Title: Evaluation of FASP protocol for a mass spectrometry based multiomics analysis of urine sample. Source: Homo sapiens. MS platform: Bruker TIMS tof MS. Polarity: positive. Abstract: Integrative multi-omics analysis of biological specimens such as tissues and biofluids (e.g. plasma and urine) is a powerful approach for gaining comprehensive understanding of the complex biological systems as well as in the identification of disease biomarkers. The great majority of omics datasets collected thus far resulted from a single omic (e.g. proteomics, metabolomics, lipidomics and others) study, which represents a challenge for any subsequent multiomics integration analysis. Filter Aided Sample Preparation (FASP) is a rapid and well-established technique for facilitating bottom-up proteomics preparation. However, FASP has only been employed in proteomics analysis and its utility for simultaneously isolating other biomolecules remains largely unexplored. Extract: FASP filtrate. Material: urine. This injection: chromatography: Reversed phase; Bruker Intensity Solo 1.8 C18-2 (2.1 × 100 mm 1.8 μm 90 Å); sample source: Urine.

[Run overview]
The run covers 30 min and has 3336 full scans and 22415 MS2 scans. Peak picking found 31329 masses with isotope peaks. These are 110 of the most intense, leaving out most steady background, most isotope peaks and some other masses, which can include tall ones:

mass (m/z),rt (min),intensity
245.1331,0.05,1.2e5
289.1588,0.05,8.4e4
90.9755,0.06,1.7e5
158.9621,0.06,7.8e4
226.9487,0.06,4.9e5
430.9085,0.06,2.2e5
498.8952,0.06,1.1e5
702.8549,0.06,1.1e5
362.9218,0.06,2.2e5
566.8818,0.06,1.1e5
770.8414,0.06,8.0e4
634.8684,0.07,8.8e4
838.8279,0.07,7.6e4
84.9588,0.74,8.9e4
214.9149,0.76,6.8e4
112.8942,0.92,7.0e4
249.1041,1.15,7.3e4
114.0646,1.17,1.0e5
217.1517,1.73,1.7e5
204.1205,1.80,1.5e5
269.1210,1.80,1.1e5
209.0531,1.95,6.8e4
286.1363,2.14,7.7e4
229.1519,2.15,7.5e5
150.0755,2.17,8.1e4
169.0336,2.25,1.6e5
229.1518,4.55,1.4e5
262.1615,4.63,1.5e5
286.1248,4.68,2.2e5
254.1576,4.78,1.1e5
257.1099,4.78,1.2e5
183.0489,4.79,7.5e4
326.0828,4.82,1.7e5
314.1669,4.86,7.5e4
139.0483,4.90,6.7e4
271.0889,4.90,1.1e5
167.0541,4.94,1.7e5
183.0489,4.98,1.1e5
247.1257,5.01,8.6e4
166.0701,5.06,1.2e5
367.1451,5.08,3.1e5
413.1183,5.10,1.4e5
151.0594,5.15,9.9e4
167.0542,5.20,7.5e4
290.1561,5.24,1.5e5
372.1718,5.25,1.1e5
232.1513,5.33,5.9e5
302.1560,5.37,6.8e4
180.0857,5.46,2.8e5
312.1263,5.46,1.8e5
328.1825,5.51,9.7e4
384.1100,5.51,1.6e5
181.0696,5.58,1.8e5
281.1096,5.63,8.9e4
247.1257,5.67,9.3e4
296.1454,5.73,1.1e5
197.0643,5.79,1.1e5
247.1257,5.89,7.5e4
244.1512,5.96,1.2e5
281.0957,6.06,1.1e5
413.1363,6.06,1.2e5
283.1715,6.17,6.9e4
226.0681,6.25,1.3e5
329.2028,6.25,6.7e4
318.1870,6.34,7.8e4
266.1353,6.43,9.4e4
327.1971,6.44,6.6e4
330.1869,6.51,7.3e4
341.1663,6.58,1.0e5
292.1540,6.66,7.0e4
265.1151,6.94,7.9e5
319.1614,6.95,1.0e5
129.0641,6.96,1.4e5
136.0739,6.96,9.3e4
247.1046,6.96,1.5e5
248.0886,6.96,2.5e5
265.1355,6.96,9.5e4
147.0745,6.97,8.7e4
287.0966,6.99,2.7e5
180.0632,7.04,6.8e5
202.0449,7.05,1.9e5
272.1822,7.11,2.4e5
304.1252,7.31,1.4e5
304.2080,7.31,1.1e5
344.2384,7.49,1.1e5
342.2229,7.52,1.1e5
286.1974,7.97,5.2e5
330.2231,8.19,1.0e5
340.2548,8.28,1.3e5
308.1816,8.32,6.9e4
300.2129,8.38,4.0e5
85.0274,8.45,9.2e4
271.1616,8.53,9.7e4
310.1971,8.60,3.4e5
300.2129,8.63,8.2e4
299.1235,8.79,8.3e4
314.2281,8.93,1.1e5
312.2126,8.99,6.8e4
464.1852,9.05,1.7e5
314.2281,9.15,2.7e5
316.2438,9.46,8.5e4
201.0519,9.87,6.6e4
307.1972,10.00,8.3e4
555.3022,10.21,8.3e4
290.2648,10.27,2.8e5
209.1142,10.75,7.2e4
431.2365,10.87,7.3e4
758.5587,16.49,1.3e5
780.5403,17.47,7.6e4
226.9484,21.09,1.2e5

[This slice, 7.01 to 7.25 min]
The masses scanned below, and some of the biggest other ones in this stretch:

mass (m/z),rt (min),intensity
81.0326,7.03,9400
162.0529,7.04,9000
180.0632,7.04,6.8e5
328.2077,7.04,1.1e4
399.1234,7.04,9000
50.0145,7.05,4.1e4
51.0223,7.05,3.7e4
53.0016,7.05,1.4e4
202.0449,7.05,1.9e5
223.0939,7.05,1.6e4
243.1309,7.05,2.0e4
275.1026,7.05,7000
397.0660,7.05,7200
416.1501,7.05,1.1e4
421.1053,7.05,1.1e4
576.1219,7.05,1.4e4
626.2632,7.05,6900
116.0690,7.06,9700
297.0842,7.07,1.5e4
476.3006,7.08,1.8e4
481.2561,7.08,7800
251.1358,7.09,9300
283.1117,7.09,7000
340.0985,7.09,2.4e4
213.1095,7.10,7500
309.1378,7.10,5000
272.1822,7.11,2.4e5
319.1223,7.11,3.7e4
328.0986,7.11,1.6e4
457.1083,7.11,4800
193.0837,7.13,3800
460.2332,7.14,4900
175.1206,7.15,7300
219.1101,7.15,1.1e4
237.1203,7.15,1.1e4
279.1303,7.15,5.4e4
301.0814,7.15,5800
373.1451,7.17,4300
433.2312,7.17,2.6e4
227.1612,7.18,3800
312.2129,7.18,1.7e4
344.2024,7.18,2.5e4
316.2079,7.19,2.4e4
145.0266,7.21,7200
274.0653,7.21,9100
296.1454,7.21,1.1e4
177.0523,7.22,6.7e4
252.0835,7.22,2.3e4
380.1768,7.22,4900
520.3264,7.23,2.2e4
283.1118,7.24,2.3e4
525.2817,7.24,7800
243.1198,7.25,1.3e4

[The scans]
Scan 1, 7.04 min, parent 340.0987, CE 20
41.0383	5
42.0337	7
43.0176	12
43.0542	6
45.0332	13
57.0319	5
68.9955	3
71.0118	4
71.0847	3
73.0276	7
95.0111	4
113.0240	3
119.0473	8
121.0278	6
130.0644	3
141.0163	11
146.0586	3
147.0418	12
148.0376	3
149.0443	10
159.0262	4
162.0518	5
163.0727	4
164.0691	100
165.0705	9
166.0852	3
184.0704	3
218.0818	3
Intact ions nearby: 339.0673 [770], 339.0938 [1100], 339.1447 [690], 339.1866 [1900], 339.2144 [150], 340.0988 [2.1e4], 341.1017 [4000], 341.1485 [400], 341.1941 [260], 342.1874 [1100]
C15H18NO8+; most likely C15H17NO8 as [M+H]+. No structure assigned.
Assigned peaks: 41.0383: C3H5+; 42.0337: C2H4N+; 43.0176: C2H3O+; 43.0542: C3H7+; 45.0332: C2H5O+; 57.0319: C3H5O+; 71.0118: C3H3O2+; 73.0276: C3H5O2+; 95.0111: C5H3O2+; 119.0473: C8H7O+; 121.0278: C7H5O2+; 141.0163: C6H5O4+; 147.0418: C9H7O2+; 149.0443: C5H9O5+; 159.0262: C6H7O5+; 163.0727: C10H11O2+; 164.0691: C9H10NO2+

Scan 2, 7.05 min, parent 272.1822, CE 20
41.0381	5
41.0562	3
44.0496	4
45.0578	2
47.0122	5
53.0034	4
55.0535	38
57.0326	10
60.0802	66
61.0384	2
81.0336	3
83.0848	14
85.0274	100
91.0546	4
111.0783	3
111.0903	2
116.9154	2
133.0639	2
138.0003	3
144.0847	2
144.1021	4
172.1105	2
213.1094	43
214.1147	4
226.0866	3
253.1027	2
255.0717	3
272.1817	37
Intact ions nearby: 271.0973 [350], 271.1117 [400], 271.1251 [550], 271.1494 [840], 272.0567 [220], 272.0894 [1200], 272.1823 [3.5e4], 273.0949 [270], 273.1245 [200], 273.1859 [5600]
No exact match. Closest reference: CAR 5:1 ([M]+ 244.1543), shifted by +28.0313 (+C2H4). 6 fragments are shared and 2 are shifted. That gives C14H26NO4+. The formula is firmer than the structure.
Assigned peaks: 55.0535: C4H7+; 57.0326: C3H5O+; 60.0802: C3H10N+; 83.0848: C6H11+; 85.0274: C4H5O2+; 111.0783: C7H11O+; 144.1021: C7H14NO2+; 213.1094: C11H17O4+ (loss of C3H9N); 272.1817: C14H26NO4+ (precursor)

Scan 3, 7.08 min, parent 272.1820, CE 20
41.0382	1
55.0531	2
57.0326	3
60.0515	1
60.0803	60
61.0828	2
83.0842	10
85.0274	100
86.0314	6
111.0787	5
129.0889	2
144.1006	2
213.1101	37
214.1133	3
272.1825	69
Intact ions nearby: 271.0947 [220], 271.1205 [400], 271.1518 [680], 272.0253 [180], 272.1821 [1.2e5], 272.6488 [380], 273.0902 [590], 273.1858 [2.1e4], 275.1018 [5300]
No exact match. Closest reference: CAR 5:0 ([M+H]+ 246.1700), shifted by +26.0157 (+C2H2). (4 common, 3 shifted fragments) That gives C14H25NO4 ([M+H]+). Probably C2H2 more (two carbons and a double bond); the site is not known.
Assigned peaks: 57.0326: C3H5O+; 60.0803: C3H10N+; 83.0842: C6H11+; 85.0274: C4H5O2+; 111.0787: C7H11O+; 144.1006: C7H14NO2+; 213.1101: C11H17O4+ (loss of C3H9N); 272.1825: C14H26NO4+ (precursor)

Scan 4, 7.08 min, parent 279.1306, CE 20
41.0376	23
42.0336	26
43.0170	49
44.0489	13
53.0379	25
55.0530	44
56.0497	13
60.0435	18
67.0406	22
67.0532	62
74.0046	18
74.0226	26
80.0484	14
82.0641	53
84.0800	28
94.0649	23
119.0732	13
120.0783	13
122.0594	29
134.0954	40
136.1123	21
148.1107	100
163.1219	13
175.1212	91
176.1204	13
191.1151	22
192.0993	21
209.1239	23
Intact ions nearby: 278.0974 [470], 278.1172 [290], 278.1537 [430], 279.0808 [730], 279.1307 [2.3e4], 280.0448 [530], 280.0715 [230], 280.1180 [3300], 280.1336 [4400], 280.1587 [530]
Fragments with one fitting formula: 136.1123 C9H14N+, 84.0800 C5H10N+, 74.0226 C2H4NO2+, 60.0435 C2H6NO+, 56.0497 C3H6N+, 55.0530 C4H7+, 44.0489 C2H6N+, 43.0170 C2H3O+, 42.0336 C2H4N+, 41.0376 C3H5+. Possible markers: 84.0800 (lysine or pipecolate immonium). Candidate ion formulas, none certain: C14H19N2O4+ 0.17.

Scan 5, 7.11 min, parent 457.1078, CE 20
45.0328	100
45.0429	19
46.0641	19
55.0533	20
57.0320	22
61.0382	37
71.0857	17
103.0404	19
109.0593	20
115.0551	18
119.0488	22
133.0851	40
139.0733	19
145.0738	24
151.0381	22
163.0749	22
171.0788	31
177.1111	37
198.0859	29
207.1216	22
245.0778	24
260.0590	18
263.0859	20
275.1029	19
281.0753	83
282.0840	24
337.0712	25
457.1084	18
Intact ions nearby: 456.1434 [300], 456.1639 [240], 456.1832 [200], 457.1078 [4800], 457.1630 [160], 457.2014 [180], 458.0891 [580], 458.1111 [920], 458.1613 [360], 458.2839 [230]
Ion formula probably C21H22NaO10+.
Assigned peaks: 45.0328: C2H5O+; 55.0533: C4H7+; 57.0320: C3H5O+; 71.0857: C5H11+; 115.0551: C9H7+; 119.0488: C8H7O+; 133.0851: C6H13O3+; 151.0381: C8H7O3+; 163.0749: C10H11O2+; 263.0859: C12H16NaO5+; 281.0753: C15H14NaO4+; 337.0712: C19H13O6+; 457.1084: C21H22NaO10+ (precursor)

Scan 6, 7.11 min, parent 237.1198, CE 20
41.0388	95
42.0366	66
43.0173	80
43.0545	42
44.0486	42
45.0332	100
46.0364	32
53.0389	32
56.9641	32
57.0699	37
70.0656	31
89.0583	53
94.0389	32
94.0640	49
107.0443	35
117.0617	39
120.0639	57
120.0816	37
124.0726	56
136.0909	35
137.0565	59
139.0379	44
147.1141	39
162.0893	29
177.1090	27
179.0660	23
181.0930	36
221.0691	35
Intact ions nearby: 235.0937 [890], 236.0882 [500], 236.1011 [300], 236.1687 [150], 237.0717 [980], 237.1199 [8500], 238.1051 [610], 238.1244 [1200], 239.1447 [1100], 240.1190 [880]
Precursor loses C2H5NO2 to 162.0893. Fragments with one fitting formula: 120.0639 C4H10NO3+, 89.0583 C4H9O2+, 70.0656 C4H8N+, 57.0699 C4H9+, 53.0389 C4H5+, 45.0332 C2H5O+, 44.0486 C2H6N+, 43.0545 C3H7+, 43.0173 C2H3O+, 41.0388 C3H5+. Possible markers: 89.0583 (polyethylene glycol unit), 70.0656 (proline immonium). Candidate ion formulas, none certain: C12H17N2O3+ 0.36.

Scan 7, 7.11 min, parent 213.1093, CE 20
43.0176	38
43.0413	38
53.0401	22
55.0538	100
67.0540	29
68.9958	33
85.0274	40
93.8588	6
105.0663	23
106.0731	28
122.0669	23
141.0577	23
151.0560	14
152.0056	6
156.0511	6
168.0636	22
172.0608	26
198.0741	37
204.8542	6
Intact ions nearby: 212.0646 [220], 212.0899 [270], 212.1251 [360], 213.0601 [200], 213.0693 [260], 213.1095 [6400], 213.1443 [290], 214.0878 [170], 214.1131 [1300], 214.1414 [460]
Comes out with scan 3, whose fragments include this mass, so it may be a piece broken off in the ion source. Going by this scan only: Ion formula probably C11H17O4+. A better scan would help confirm this.
Assigned peaks: 43.0176: C2H3O+; 53.0401: C4H5+; 55.0538: C4H7+; 67.0540: C5H7+; 68.9958: C3HO2+; 85.0274: C4H5O2+

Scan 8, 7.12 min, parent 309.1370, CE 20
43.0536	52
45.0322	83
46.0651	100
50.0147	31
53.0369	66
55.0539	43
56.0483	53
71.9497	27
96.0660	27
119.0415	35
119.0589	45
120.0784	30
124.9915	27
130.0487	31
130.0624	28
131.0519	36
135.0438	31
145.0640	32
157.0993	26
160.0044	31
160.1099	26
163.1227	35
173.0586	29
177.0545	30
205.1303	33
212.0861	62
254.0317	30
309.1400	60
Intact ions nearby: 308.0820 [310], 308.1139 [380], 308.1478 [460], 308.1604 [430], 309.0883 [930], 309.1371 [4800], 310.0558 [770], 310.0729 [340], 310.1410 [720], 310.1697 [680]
Fragments with one fitting formula: 56.0483 C3H6N+, 55.0539 C4H7+, 46.0651 C2H8N+, 45.0322 C2H5O+, 43.0536 C3H7+. Candidate ion formulas, none certain: C14H21N4O2S+ 0.11.

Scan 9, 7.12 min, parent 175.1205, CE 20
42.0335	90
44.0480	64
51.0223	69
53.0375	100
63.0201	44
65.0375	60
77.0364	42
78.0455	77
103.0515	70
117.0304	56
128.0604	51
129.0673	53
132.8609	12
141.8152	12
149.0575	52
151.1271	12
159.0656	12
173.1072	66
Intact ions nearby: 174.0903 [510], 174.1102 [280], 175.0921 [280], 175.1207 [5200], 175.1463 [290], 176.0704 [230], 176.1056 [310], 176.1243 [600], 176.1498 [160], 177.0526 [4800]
Candidate ion formulas, none certain: C11H15N2+ 0.73. The first would be C11H14N2 as [M+H]+. If C11H15N2+: assigned ions: 129.0673 C10H9+, 77.0364 C6H5+, 65.0375 C5H5+, 53.0375 C4H5+, 51.0223 C4H3+, 44.0480 C2H6N+, 42.0335 C2H4N+.

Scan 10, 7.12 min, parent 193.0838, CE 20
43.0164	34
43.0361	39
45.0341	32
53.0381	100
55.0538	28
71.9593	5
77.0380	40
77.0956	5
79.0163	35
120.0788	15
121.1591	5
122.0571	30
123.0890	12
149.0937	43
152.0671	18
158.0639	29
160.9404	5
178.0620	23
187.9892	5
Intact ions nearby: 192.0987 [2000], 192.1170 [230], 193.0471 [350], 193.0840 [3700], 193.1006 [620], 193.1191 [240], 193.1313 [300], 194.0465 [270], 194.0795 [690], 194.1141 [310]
Precursor loses CO2 to 149.0937. Candidate ion formulas, none certain: C11H13O3+ 0.84. If C11H13O3+: peaks explained: 149.0937 C10H13O+, 79.0163 C5H3O+, 77.0380 C6H5+, 55.0538 C4H7+, 53.0381 C4H5+, 45.0341 C2H5O+, 43.0164 C2H3O+.

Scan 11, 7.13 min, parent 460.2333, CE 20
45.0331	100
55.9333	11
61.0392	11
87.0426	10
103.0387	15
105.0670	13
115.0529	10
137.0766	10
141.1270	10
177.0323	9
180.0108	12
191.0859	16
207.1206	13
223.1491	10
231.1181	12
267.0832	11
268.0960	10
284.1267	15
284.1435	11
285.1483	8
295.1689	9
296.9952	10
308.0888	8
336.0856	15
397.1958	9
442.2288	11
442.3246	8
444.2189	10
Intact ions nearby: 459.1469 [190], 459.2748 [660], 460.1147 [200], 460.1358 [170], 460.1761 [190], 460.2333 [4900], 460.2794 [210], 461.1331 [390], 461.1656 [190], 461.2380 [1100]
Fragments with one fitting formula: 87.0426 C4H7O2+, 45.0331 C2H5O+.

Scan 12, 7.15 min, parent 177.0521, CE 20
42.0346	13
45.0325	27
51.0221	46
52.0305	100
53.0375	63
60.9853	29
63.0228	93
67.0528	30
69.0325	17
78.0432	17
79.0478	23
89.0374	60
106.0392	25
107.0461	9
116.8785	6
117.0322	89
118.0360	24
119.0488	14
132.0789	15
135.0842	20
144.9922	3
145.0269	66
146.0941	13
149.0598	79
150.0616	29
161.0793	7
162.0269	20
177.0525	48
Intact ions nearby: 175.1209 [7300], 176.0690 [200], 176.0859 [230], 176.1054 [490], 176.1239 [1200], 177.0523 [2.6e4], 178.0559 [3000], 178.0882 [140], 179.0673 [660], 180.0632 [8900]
Ion formula probably C10H9O3+.
Assigned peaks: 45.0325: C2H5O+; 51.0221: C4H3+; 53.0375: C4H5+; 63.0228: C5H3+; 69.0325: C4H5O+; 89.0374: C7H5+ (loss of C3H4O3); 117.0322: C8H5O+ (loss of C2H4O2); 119.0488: C8H7O+ (loss of C2H2O2); 145.0269: C9H5O2+ (loss of CH4O); 149.0598: C9H9O2+ (loss of CO); 177.0525: C10H9O3+ (precursor)

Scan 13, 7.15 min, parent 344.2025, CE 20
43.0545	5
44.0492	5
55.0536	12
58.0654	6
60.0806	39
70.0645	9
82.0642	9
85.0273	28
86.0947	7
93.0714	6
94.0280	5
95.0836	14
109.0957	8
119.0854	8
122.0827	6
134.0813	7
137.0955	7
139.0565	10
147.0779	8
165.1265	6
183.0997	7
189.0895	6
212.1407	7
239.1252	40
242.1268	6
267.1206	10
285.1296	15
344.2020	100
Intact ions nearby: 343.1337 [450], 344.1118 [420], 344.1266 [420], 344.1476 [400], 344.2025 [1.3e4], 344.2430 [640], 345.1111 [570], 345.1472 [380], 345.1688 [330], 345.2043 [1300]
C17H30NO6+; most likely C17H29NO6 as [M+H]+. No structure assigned. A better scan would help confirm this.
Assigned peaks: 43.0545: C3H7+; 44.0492: C2H6N+; 55.0536: C4H7+; 58.0654: C3H8N+; 60.0806: C3H10N+; 70.0645: C4H8N+; 82.0642: C5H8N+; 85.0273: C4H5O2+; 86.0947: C5H12N+; 94.0280: C5H4NO+; 95.0836: C7H11+; 119.0854: C9H11+; 134.0813: C5H12NO3+; 137.0955: C9H13O+; 147.0779: C10H11O+; 165.1265: C11H17O+; 183.0997: C10H15O3+; 189.0895: C12H13O2+; 212.1407: C15H18N+; 239.1252: C13H19O4+; 267.1206: C14H19O5+; 285.1296: C14H21O6+ (loss of C3H9N); 344.2020: C17H30NO6+ (precursor)

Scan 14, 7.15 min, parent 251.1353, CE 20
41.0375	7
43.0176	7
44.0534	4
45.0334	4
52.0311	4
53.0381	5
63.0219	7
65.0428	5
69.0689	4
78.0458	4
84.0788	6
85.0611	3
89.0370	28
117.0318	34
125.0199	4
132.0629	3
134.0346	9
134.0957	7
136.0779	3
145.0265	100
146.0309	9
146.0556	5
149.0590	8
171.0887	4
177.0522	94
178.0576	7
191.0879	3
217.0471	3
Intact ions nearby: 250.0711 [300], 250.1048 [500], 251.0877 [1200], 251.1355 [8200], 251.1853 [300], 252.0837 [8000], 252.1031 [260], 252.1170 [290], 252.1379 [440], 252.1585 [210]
The ion is C13H19N2O3+.
Assigned peaks: 41.0375: C3H5+; 43.0176: C2H3O+; 45.0334: C2H5O+; 53.0381: C4H5+; 63.0219: C5H3+; 84.0788: C5H10N+; 89.0370: C7H5+; 117.0318: C8H5O+; 134.0957: C9H12N+; 149.0590: C9H9O2+; 177.0522: C10H9O3+ (loss of C3H10N2)

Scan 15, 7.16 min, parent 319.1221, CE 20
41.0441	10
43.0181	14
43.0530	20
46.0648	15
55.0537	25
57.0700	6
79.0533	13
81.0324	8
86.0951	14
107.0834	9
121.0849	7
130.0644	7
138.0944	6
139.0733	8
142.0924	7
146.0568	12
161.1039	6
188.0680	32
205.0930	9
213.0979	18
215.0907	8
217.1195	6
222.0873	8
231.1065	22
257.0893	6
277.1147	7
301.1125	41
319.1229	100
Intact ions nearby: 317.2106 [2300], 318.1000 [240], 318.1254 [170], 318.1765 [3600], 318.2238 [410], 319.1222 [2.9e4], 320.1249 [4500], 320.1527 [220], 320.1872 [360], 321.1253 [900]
Precursor loses H2O to 301.1125, C2H2O to 277.1147. Fragments with one fitting formula: 121.0849 C5H13O3+, 86.0951 C5H12N+, 57.0700 C4H9+, 55.0537 C4H7+, 46.0648 C2H8N+, 43.0530 C3H7+, 43.0181 C2H3O+. Possible markers: 86.0951 (leucine or isoleucine immonium).

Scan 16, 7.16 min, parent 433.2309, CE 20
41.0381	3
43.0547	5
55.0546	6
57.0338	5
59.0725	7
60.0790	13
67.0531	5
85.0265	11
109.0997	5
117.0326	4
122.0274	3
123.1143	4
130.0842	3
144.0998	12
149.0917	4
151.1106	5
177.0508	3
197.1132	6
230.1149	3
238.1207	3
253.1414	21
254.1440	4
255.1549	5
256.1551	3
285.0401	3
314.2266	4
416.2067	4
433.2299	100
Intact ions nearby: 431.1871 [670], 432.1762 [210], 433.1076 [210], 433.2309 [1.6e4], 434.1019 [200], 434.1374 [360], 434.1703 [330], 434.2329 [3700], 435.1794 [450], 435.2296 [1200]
Precursor loses NH3 to 416.2067. Candidate ion formulas, none certain: C23H33N2O6+ 0.61. If C23H33N2O6+: fragments: 416.2067 C23H30NO6+, 256.1551 C13H22NO4+, 253.1414 C14H21O4+, 238.1207 C16H16NO+, 230.1149 C14H16NO2+, 197.1132 C6H17N2O5+, 177.0508 C5H9N2O5+, 151.1106 C10H15O+, 149.0917 C5H13N2O3+, 144.0998 C7H14NO2+, 130.0842 C6H12NO2+, 123.1143 C9H15+, 117.0326 C8H5O+, 109.0997 C8H13+, 85.0265 C4H5O2+, 67.0531 C5H7+, 60.0790 C3H10N+, 57.0338 C3H5O+, 55.0546 C4H7+, 43.0547 C3H7+, 41.0381 C3H5+.

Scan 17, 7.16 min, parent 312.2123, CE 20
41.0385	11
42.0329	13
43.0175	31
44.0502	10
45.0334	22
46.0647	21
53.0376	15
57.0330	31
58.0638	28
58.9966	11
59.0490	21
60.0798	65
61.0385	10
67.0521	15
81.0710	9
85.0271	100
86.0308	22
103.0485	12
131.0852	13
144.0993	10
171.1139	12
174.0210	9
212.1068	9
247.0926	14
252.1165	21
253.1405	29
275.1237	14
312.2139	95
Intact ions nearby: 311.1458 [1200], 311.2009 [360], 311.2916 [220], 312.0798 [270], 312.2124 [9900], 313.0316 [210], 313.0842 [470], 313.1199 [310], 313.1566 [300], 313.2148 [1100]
The ion is C17H30NO4+. Likely class: Fatty Acyls. A better scan would help confirm this.
Assigned peaks: 41.0385: C3H5+; 42.0329: C2H4N+; 43.0175: C2H3O+; 44.0502: C2H6N+; 45.0334: C2H5O+; 46.0647: C2H8N+; 53.0376: C4H5+; 57.0330: C3H5O+; 58.0638: C3H8N+; 59.0490: C3H7O+; 60.0798: C3H10N+; 67.0521: C5H7+; 81.0710: C6H9+; 85.0271: C4H5O2+; 131.0852: C10H11+; 144.0993: C7H14NO2+; 253.1405: C14H21O4+ (loss of C3H9N); 312.2139: C17H30NO4+ (precursor)

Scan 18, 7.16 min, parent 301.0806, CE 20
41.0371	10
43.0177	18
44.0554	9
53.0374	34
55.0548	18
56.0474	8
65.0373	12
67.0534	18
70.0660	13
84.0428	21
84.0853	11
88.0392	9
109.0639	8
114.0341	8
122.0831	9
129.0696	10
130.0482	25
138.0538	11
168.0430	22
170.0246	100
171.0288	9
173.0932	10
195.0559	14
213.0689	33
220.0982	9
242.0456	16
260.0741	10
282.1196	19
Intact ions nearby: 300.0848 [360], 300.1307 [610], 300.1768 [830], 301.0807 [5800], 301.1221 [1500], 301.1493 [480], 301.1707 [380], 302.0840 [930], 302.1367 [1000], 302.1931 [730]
Ion formula probably C12H17N2O5S+. A better scan would help confirm this.
Assigned peaks: 41.0371: C3H5+; 43.0177: C2H3O+; 53.0374: C4H5+; 55.0548: C4H7+; 56.0474: C3H6N+; 65.0373: C5H5+; 67.0534: C5H7+; 70.0660: C4H8N+; 84.0428: C4H6NO+; 88.0392: C3H6NO2+; 109.0639: C7H9O+; 129.0696: C10H9+; 130.0482: C5H8NO3+; 138.0538: C7H8NO2+; 168.0430: C11H6NO+; 173.0932: C7H13N2O3+; 213.0689: C9H13N2O2S+ (loss of C3H4O3); 220.0982: C12H14NO3+ (loss of H3NO2S); 242.0456: C10H12NO4S+ (loss of C2H5NO)

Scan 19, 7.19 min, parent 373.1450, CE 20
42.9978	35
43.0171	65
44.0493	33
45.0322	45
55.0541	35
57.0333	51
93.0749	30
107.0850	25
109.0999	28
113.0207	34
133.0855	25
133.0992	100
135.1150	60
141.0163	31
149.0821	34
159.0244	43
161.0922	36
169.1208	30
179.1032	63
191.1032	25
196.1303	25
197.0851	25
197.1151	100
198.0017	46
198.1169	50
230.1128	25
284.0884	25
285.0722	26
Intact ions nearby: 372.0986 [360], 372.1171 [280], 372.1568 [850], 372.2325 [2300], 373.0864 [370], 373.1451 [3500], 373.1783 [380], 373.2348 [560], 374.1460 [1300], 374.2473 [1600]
Precursor loses C6H8O6 to 197.1151. Fragments with one fitting formula: 57.0333 C3H5O+, 55.0541 C4H7+, 45.0322 C2H5O+, 44.0493 C2H6N+, 43.0171 C2H3O+.

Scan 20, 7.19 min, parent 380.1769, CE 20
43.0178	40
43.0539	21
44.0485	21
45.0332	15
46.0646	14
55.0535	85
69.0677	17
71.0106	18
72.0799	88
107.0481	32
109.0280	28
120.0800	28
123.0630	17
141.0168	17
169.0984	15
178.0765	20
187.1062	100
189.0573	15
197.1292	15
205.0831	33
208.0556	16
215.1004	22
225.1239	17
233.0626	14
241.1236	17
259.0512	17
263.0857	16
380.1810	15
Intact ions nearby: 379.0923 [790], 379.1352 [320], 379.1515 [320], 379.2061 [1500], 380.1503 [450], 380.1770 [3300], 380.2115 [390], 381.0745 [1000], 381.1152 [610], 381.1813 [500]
Fragments with one fitting formula: 72.0799 C4H10N+, 71.0106 C3H3O2+, 69.0677 C5H9+, 55.0535 C4H7+, 46.0646 C2H8N+, 45.0332 C2H5O+, 44.0485 C2H6N+, 43.0539 C3H7+, 43.0178 C2H3O+.

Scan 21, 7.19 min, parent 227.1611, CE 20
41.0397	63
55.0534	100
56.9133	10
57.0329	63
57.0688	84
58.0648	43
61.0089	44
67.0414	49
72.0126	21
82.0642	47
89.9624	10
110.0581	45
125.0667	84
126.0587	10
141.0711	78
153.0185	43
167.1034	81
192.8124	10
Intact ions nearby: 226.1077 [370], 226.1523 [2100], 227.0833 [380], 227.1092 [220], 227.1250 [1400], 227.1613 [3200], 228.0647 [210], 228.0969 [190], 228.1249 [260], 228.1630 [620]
Fragments with one fitting formula: 57.0688 C4H9+, 57.0329 C3H5O+, 55.0534 C4H7+, 41.0397 C3H5+.

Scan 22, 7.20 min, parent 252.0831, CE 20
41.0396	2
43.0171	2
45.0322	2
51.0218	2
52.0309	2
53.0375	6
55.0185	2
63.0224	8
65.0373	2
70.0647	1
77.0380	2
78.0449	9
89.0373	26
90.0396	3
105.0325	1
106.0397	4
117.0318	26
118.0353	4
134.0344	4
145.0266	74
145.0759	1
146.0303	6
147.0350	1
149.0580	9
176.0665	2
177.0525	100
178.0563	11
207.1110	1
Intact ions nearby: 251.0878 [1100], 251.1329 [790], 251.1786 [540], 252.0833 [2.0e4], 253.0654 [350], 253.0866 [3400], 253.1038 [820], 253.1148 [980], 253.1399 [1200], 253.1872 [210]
The ion is C12H14NO5+.
Assigned peaks: 53.0375: C4H5+; 63.0224: C5H3+; 89.0373: C7H5+; 117.0318: C8H5O+; 145.0266: C9H5O2+; 149.0580: C9H9O2+; 177.0525: C10H9O3+ (loss of C2H5NO2)

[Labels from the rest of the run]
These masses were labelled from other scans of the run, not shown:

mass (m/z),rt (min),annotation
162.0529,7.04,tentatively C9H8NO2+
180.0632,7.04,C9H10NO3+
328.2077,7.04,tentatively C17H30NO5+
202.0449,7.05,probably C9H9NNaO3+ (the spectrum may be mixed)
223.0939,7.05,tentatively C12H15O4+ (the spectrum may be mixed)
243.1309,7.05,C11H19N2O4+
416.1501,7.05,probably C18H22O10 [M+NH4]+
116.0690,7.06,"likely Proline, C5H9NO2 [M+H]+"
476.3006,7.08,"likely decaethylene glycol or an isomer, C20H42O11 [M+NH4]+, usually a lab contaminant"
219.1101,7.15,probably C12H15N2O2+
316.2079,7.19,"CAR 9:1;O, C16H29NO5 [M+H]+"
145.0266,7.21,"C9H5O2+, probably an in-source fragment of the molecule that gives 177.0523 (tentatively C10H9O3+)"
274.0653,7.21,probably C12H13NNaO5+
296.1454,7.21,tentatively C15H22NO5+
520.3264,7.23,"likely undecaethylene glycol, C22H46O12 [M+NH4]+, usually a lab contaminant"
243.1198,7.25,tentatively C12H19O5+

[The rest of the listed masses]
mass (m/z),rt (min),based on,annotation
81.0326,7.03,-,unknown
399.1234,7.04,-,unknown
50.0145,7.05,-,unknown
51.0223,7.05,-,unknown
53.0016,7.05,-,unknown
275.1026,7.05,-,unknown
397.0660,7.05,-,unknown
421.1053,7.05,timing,probably [M+Na]+ of the molecule that gives 416.1501 (C18H22O10)
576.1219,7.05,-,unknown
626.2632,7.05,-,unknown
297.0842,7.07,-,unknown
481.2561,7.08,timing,"probably [M+Na]+ of the molecule that gives 476.3006 (likely decaethylene glycol or an isomer), usually a lab contaminant"
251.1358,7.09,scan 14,C13H19N2O3+
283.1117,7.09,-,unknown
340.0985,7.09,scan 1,probably C15H17NO8 [M+H]+
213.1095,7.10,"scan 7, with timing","C11H17O4+, probably an in-source fragment of the molecule that gives 272.1822 (C14H25NO4)"
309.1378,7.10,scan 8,unknown
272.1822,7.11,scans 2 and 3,probably C14H25NO4 [M+H]+
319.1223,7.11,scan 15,unknown
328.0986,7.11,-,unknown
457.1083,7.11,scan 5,tentatively C21H22NaO10+
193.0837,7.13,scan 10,unknown
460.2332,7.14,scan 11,unknown
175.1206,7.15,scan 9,unknown
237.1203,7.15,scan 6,unknown
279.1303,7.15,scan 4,unknown
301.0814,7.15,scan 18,tentatively C12H17N2O5S+
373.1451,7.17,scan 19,unknown
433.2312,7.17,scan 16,unknown
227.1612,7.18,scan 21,unknown
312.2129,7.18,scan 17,probably C17H30NO4+
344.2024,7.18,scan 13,probably C17H29NO6 [M+H]+
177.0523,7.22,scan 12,tentatively C10H9O3+
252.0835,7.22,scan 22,C12H14NO5+
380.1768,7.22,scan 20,unknown
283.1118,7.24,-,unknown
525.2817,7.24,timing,"probably [M+Na]+ of the molecule that gives 520.3264 (likely undecaethylene glycol), usually a lab contaminant"

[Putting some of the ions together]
- At 7.05 min, 2 masses probably come from one molecule, C18H22O10: 416.1501 [M+NH4]+ and 421.1053 [M+Na]+.
- At 7.08 min, 2 masses probably come from one molecule, likely decaethylene glycol or an isomer (C20H42O11), usually a lab contaminant: 476.3006 [M+NH4]+ and 481.2561 [M+Na]+.
- At 7.11 min, 2 masses probably come from one molecule, C14H25NO4: 272.1822 [M+H]+ and 213.1095 fragment.
- At 7.23 min, 2 masses probably come from one molecule, likely undecaethylene glycol (C22H46O12), usually a lab contaminant: 520.3264 [M+NH4]+ and 525.2817 [M+Na]+.